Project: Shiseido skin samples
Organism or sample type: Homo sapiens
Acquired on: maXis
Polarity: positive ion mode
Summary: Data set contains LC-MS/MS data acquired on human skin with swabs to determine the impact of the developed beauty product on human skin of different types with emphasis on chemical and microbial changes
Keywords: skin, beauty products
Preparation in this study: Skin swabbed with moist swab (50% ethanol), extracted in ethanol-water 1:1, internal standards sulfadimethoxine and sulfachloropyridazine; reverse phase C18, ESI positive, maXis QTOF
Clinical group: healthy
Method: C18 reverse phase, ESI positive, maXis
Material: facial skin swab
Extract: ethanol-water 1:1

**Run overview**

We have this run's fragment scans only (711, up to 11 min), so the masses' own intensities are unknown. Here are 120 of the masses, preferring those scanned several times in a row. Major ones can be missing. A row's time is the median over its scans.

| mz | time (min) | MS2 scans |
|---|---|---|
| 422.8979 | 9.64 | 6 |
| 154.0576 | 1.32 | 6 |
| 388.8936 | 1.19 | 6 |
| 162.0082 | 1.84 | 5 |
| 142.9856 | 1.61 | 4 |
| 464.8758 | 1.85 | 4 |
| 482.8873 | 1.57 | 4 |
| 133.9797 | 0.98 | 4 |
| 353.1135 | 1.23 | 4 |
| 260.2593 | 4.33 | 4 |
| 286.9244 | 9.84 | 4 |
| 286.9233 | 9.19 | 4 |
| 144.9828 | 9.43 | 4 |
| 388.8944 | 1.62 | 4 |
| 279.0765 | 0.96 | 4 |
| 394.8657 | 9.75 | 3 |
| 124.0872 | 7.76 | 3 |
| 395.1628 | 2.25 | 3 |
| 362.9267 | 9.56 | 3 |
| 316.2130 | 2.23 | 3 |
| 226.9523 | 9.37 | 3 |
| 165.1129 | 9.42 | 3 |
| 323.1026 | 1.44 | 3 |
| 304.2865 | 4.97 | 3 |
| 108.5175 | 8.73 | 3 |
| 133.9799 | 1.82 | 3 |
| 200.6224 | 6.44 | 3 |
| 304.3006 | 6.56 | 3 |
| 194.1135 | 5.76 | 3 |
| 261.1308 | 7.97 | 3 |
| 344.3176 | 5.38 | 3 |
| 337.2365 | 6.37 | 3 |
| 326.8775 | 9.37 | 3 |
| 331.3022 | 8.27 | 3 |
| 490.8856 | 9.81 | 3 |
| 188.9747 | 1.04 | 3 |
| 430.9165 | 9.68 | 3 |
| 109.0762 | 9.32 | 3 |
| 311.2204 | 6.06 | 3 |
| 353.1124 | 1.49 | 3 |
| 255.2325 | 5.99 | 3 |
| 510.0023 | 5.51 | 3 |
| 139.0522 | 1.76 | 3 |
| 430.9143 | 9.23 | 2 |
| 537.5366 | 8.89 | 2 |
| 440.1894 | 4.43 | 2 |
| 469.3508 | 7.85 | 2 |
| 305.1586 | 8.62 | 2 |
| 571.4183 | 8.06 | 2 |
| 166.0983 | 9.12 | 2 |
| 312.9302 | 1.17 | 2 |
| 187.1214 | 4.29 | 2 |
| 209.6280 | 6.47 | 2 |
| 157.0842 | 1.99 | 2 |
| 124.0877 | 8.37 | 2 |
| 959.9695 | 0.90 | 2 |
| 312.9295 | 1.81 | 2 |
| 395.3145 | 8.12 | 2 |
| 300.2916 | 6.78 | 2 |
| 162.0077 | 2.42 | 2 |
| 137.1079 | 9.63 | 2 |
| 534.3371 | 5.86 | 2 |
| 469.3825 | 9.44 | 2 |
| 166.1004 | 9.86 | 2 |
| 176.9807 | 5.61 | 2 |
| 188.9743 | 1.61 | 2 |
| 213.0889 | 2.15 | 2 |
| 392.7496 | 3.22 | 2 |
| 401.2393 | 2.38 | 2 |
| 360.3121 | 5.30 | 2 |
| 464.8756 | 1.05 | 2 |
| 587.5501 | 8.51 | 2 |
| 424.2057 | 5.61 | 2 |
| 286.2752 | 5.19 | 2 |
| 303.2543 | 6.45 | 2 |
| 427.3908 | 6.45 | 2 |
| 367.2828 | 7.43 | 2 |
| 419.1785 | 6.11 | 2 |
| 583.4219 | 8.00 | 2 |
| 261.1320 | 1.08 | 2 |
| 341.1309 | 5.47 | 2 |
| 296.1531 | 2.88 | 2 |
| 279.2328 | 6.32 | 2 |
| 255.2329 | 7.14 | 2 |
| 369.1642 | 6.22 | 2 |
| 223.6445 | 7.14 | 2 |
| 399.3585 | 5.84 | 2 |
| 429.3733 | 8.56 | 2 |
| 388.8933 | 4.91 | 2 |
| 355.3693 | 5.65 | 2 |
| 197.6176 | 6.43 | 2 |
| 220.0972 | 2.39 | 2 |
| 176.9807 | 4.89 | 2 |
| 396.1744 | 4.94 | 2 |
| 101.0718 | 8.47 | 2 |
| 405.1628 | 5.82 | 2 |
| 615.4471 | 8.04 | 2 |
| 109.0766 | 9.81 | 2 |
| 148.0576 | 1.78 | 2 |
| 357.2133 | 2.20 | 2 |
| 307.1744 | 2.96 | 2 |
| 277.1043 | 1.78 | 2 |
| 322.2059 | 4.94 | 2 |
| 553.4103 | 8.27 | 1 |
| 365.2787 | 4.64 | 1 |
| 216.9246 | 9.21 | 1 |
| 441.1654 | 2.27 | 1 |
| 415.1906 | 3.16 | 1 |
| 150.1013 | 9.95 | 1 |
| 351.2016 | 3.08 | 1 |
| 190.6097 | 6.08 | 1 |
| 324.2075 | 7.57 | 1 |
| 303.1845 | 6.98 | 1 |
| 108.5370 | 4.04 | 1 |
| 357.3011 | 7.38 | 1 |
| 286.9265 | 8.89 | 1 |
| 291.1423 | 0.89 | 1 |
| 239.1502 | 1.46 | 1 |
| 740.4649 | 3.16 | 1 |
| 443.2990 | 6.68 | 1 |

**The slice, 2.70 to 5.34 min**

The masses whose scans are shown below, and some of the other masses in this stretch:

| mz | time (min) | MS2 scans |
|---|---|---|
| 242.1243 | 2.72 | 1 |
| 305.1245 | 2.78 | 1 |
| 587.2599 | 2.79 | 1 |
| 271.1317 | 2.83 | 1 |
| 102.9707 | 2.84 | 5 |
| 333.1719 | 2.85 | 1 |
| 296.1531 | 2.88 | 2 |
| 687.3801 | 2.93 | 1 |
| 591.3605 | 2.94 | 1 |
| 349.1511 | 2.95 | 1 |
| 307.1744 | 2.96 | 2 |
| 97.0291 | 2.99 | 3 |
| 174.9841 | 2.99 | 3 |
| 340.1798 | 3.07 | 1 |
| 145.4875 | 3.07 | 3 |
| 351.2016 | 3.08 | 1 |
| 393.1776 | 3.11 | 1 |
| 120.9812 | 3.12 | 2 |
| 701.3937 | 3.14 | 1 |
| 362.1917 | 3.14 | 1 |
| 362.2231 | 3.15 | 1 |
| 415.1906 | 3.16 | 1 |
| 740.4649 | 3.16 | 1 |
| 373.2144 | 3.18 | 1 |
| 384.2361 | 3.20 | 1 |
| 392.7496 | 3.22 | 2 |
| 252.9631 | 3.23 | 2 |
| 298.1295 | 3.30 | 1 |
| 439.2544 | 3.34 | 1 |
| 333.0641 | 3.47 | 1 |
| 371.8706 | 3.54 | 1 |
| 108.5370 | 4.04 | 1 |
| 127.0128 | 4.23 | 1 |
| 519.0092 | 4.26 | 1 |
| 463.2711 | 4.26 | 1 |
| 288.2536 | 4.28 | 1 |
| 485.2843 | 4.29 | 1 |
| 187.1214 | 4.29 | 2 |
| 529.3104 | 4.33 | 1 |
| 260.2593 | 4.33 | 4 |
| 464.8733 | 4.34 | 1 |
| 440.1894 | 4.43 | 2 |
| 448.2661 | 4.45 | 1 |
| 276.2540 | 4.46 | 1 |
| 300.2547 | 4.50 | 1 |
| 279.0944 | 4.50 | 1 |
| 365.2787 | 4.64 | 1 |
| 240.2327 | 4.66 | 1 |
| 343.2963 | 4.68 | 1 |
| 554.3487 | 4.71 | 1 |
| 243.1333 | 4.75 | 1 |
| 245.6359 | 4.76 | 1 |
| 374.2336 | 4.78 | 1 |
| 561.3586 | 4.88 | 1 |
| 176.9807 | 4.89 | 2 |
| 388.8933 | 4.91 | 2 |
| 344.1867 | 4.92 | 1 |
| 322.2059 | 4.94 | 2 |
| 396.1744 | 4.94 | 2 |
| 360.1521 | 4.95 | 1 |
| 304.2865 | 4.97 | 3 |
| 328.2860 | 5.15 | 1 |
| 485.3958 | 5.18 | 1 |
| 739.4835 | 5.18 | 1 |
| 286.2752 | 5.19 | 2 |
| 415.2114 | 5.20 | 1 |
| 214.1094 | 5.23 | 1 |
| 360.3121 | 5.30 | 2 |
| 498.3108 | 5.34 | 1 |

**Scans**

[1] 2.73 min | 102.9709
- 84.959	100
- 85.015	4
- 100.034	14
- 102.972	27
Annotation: Reads as inorganic or metal-containing ion. A better scan would help confirm this. Estimated probability 0.78.

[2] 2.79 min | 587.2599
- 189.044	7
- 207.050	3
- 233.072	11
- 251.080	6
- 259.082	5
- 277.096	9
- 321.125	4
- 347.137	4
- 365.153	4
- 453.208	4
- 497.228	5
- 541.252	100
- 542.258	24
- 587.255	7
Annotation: Mass differences fit CH2O2 to 541.252. Candidate ion formulas, none certain: C30H39N2O10+, score 0.38; C37H35N2O5+, score 0.09.

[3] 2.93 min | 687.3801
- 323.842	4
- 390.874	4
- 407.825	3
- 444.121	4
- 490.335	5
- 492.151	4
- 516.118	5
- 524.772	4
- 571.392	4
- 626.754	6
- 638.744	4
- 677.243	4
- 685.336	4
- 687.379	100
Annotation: Tentative composition C29H60NaO16+. Another ion of the same compound would help confirm this.

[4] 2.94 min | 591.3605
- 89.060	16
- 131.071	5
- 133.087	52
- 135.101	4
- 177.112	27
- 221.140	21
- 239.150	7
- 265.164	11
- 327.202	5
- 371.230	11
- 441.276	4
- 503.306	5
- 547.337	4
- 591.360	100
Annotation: [M+H]+ of C26H54O14, probably HO-PEG13-OH, OCCOCCOCCOCCOCCOCCOCCOCCOCCOCCOCCOCCOCCO. Estimated probability 0.89. Class: Organooxygen compounds.
Candidates for C26H54O14 [M+H]+, with the chance of each:
  0.89 HO-PEG13-OH, OCCOCCOCCOCCOCCOCCOCCOCCOCCOCCOCCOCCOCCO
  0.11 not listed
Assigned peaks:
  m/z 89.060 C4H9O2+ from *CCOCCO
  m/z 131.071 C6H11O3+
  m/z 133.087 C6H13O3+ from *CCOCCOCCO
  m/z 135.101 C6H15O3+ from *CCOCCOCCO
  m/z 177.112 C8H17O4+ from *CCOCCOCCOCCO
  m/z 221.140 C10H21O5+ from *CCOCCOCCOCCOCCO
  m/z 239.150 C10H23O6+ from *OCCOCCOCCOCCOCCO
  m/z 265.164 C12H25O6+ from *CCOCCOCCOCCOCCOCCO
  m/z 327.202 C14H31O8+ from *OCCOCCOCCOCCOCCOCCOCCO
  m/z 371.230 C16H35O9+ from *OCCOCCOCCOCCOCCOCCOCCOCCO
  m/z 503.306 C22H47O12+ from *OCCOCCOCCOCCOCCOCCOCCOCCOCCOCCOCCO
  m/z 547.337 C24H51O13+ loss of C2H4O
  m/z 591.360 C26H55O14+ precursor

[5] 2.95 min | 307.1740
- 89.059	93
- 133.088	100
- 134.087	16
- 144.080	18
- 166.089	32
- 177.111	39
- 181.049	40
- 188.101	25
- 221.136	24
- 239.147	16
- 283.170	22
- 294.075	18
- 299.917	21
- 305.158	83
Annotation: Fragments with one fitting formula: 89.059 C4H9O2+.

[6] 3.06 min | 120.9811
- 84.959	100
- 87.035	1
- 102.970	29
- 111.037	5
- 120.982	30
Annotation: Reads as inorganic or metal-containing ion. A better scan would help confirm this. Estimated probability 0.78.

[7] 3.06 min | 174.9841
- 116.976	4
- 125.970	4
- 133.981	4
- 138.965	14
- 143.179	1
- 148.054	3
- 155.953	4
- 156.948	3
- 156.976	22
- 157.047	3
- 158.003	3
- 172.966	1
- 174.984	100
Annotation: Reads as inorganic or metal-containing ion. A better scan would help confirm this. Estimated probability 0.76.

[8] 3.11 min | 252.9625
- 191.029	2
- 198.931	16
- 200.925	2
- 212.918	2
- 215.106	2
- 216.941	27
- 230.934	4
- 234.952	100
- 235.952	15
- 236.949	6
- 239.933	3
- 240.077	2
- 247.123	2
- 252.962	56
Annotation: Reads as inorganic or metal-containing ion. Estimated probability 0.80.

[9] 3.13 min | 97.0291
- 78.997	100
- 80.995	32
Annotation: Tentative composition C5H5O2+. A better scan would help confirm this.

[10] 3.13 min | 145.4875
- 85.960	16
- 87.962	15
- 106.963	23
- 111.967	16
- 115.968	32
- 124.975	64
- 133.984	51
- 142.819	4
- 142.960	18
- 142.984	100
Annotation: Reads as inorganic or metal-containing ion. Estimated probability 0.80.

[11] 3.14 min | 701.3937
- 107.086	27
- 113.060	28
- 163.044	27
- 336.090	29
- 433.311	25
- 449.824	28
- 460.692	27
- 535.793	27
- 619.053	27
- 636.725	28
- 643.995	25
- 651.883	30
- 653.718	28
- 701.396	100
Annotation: Tentative composition C30H62NaO16+. Another ion of the same compound would help confirm this. Some main peaks are unassigned, so the spectrum may be mixed.

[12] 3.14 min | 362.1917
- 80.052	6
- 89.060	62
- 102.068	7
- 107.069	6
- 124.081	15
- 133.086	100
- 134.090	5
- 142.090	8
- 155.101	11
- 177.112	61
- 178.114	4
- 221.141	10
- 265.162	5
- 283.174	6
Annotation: Fragments with one fitting formula: 107.069 C4H11O3+, 89.060 C4H9O2+.

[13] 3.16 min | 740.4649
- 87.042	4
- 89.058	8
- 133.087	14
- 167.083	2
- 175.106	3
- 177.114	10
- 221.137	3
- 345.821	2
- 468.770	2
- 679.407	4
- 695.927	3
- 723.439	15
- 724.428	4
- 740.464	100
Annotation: Tentative composition C32H70NO17+. Estimated probability 0.75.
Assigned peaks:
  m/z 87.042 C4H7O2+
  m/z 89.058 C4H9O2+
  m/z 133.087 C6H13O3+
  m/z 177.114 C8H17O4+
  m/z 221.137 C10H21O5+
  m/z 679.407 C30H63O16+ loss of C2H7NO
  m/z 723.439 C32H67O17+ loss of NH3
  m/z 724.428 C31H66NO17+ loss of CH4
  m/z 740.464 C32H70NO17+ precursor

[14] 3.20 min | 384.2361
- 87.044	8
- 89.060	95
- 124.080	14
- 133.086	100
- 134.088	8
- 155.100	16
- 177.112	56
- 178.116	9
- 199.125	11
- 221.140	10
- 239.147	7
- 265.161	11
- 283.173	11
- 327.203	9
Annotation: Tentative composition C18H35NNaO6+. Another ion of the same compound would help confirm this. Estimated probability 0.67.
Assigned peaks:
  m/z 87.044 C4H7O2+
  m/z 89.060 C4H9O2+
  m/z 133.086 C6H13O3+
  m/z 177.112 C8H17O4+
  m/z 221.140 C10H21O5+
  m/z 239.147 C10H23O6+

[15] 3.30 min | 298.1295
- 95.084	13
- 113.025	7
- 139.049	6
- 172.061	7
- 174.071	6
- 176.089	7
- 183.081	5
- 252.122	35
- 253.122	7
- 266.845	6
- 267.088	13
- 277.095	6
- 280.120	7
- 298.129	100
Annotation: Tentative composition C14H20NO6+. A better scan would help confirm this. Estimated probability 0.79.
Assigned peaks:
  m/z 95.084 C7H11+
  m/z 113.025 C5H5O3+
  m/z 172.061 C7H10NO4+
  m/z 183.081 C13H11O+
  m/z 252.122 C13H18NO4+ loss of CH2O2
  m/z 267.088 C13H15O6+ loss of CH5N
  m/z 280.120 C14H18NO5+ loss of H2O
  m/z 298.129 C14H20NO6+ precursor

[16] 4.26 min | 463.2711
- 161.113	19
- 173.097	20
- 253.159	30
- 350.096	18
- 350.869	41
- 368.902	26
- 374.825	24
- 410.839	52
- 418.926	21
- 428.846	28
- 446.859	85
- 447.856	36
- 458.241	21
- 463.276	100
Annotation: Unassigned.

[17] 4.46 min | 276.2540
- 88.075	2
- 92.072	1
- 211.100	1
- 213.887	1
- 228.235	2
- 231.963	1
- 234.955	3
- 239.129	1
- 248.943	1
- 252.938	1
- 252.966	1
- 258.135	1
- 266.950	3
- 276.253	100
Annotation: Fragments with one fitting formula: 92.072 C3H10NO2+, 88.075 C4H10NO+.

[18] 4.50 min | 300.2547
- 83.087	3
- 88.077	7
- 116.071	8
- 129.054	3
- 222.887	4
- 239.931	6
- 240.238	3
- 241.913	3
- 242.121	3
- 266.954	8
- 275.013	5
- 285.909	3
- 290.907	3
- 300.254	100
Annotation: Tentative composition C17H34NO3+.

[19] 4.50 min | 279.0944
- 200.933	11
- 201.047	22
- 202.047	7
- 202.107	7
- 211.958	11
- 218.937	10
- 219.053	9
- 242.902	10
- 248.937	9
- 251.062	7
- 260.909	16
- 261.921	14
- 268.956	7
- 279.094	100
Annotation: Tentatively Triphenylphosphine oxide, O=P(c1ccccc1)(c1ccccc1)c1ccccc1 or a related isomer (C18H15OP, [M+H]+).

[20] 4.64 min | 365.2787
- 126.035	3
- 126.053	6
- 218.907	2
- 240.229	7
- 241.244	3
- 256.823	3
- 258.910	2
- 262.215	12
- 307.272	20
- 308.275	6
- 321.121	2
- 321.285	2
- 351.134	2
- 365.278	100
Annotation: Tentatively Lauramidopropyl betaine, CCCCCCCCCCCC(=O)NCCC[N+](C)(C)CC(=O)[O-] or a related isomer (C19H38N2O3, [M+Na]+). Estimated probability 0.61.
Assigned peaks:
  m/z 126.053 C4H9NNaO2+
  m/z 321.285 C18H38N2NaO+ loss of CO2
  m/z 365.278 C19H38N2NaO3+ precursor

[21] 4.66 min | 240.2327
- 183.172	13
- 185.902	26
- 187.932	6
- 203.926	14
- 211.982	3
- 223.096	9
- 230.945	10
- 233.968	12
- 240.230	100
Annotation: Tentative composition C15H30NO+. Possibly formed in the source.

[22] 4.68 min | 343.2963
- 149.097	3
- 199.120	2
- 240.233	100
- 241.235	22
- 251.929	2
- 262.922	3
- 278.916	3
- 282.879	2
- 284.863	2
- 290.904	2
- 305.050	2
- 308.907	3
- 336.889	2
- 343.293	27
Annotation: Appears at about the same time as scan 20, and together they fit one molecule, C19H38N2O3, as [M+Na]+ there and [M+H]+ here. So this ion is probably C19H39N2O3+.
Assigned peaks:
  m/z 240.233 C15H30NO+
  m/z 343.293 C19H39N2O3+ precursor

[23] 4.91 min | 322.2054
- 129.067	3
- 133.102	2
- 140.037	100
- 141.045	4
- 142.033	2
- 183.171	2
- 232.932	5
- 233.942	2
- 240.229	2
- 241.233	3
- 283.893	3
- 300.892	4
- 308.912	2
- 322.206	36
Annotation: Ion C15H32NO4S+, likely [M+H]+ of C15H31NO4S; structure open. Estimated probability 0.90. Class: Fatty Acyls. A better scan would help confirm this.
Candidates for C15H31NO4S [M+H]+, with the chance of each:
  0.46 2-[dodecanoyl(methyl)amino]ethanesulfonic acid, CCCCCCCCCCCC(=O)N(C)CCS(=O)(=O)O
  0.54 not listed
Assigned peaks:
  m/z 140.037 C3H10NO3S+
  m/z 322.206 C15H32NO4S+ precursor

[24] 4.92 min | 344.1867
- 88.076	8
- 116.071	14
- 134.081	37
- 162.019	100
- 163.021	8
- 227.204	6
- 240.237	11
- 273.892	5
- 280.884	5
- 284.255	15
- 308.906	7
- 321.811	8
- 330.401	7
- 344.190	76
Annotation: Elutes with scan 23, and the two masses fit one molecule, C15H31NO4S, as [M+H]+ there and [M+Na]+ here. The ion is then C15H31NNaO4S+.

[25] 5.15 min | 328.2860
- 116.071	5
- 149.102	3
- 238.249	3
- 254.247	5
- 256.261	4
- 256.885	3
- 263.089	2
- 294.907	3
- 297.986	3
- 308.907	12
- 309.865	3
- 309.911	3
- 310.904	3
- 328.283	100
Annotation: Fragments with one fitting formula: 116.071 C5H10NO2+.

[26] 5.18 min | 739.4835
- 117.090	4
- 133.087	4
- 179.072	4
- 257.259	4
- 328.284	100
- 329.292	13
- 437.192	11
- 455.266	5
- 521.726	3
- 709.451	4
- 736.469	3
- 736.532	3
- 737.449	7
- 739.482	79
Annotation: Candidate ion formulas, none certain: C50H63N2O3+, score 0.14.

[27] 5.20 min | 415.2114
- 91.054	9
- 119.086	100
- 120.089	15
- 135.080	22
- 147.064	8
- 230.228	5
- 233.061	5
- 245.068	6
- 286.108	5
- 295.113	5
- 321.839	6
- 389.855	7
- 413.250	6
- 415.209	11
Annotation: Ion C24H31O6+, likely [M+H]+ of C24H30O6; structure open. A better scan would help confirm this. Estimated probability 0.76.
Assigned peaks:
  m/z 91.054 C7H7+
  m/z 119.086 C9H11+
  m/z 135.080 C9H11O+
  m/z 147.064 C6H11O4+
  m/z 415.209 C24H31O6+ precursor

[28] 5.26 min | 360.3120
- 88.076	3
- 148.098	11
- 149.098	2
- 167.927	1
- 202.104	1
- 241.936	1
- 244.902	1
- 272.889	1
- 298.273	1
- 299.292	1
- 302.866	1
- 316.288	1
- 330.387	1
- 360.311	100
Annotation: Candidate ion formulas, none certain: C20H42NO4+, score 0.66. Assuming C20H42NO4+: fragments: 316.288 C18H38NO3+, 299.292 C19H39O2+, 298.273 C18H36NO2+.

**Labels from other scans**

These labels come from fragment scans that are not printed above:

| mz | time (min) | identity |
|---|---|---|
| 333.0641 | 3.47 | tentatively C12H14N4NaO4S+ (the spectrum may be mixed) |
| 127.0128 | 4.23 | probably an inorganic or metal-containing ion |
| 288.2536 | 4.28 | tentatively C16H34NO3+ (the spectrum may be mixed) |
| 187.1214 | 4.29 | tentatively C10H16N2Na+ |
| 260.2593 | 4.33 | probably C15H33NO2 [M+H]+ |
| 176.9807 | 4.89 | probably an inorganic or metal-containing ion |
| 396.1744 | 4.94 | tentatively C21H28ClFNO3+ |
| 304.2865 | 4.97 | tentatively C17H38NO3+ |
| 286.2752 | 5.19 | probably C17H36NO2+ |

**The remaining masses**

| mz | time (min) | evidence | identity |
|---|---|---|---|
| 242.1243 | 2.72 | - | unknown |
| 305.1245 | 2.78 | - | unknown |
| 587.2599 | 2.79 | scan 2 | unknown |
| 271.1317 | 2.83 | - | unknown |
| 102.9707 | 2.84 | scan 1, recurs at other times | probably an inorganic or metal-containing ion (perhaps background, or a peak's tail) |
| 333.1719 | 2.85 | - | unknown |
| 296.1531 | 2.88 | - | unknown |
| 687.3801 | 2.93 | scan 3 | tentatively C29H60NaO16+ |
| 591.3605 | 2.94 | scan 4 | likely HO-PEG13-OH, C26H54O14 [M+H]+, usually a lab contaminant |
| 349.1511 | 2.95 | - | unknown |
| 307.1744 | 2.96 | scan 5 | unknown |
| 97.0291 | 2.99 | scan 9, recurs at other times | tentatively C5H5O2+ (perhaps background, or a peak's tail) |
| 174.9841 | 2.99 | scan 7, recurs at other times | probably an inorganic or metal-containing ion (perhaps background, or a peak's tail) |
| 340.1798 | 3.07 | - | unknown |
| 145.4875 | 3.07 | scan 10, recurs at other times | probably an inorganic or metal-containing ion (perhaps background, or a peak's tail) |
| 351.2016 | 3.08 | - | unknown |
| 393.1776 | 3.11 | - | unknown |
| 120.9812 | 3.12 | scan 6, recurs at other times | probably an inorganic or metal-containing ion (perhaps background, or a peak's tail) |
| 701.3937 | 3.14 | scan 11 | tentatively C30H62NaO16+ (the spectrum may be mixed) |
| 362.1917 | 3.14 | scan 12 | unknown |
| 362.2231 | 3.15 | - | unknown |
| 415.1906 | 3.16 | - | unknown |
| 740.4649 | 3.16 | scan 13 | tentatively C32H70NO17+ |
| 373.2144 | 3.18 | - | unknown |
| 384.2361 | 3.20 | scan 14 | tentatively C18H35NNaO6+ |
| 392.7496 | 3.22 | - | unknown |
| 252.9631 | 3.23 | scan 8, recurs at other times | probably an inorganic or metal-containing ion (perhaps background, or a peak's tail) |
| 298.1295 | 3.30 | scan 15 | tentatively C14H20NO6+ |
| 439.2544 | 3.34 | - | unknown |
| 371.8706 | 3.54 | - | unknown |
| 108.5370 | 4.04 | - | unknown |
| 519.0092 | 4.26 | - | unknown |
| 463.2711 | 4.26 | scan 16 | unknown |
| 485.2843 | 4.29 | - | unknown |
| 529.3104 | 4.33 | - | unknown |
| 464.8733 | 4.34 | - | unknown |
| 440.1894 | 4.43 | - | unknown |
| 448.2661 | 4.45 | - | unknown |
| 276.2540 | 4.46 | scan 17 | unknown |
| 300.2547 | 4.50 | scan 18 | tentatively C17H34NO3+ |
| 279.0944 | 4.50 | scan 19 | tentatively Triphenylphosphine oxide or an isomer, C18H15OP [M+H]+, usually a lab contaminant |
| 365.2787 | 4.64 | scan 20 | tentatively Lauramidopropyl betaine or an isomer, C19H38N2O3 [M+Na]+, usually a lab contaminant |
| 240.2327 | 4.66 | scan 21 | tentatively C15H30NO+ |
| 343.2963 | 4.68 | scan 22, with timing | probably [M+H]+ of the molecule that gives 365.2787 (tentatively Lauramidopropyl betaine or an isomer), usually a lab contaminant |
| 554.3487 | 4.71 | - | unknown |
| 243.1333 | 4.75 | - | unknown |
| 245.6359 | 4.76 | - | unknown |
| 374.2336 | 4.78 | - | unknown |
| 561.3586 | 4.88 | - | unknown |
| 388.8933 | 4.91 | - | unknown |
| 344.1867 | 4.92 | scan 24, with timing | probably [M+Na]+ of the molecule that gives 322.2059 (C15H31NO4S) |
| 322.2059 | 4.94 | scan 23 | probably C15H31NO4S [M+H]+ |
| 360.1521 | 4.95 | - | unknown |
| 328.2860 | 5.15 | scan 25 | unknown |
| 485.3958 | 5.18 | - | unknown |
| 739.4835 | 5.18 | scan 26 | unknown |
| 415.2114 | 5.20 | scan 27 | probably C24H30O6 [M+H]+ |
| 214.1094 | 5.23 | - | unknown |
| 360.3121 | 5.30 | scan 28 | unknown |
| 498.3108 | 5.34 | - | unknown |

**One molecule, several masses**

- At 4.64 min, 2 masses probably come from one molecule, tentatively Lauramidopropyl betaine or an isomer (C19H38N2O3), usually a lab contaminant: 365.2787 [M+Na]+ and 343.2963 [M+H]+.
- At 4.94 min, 2 masses probably come from one molecule, C15H31NO4S: 322.2059 [M+H]+ and 344.1867 [M+Na]+.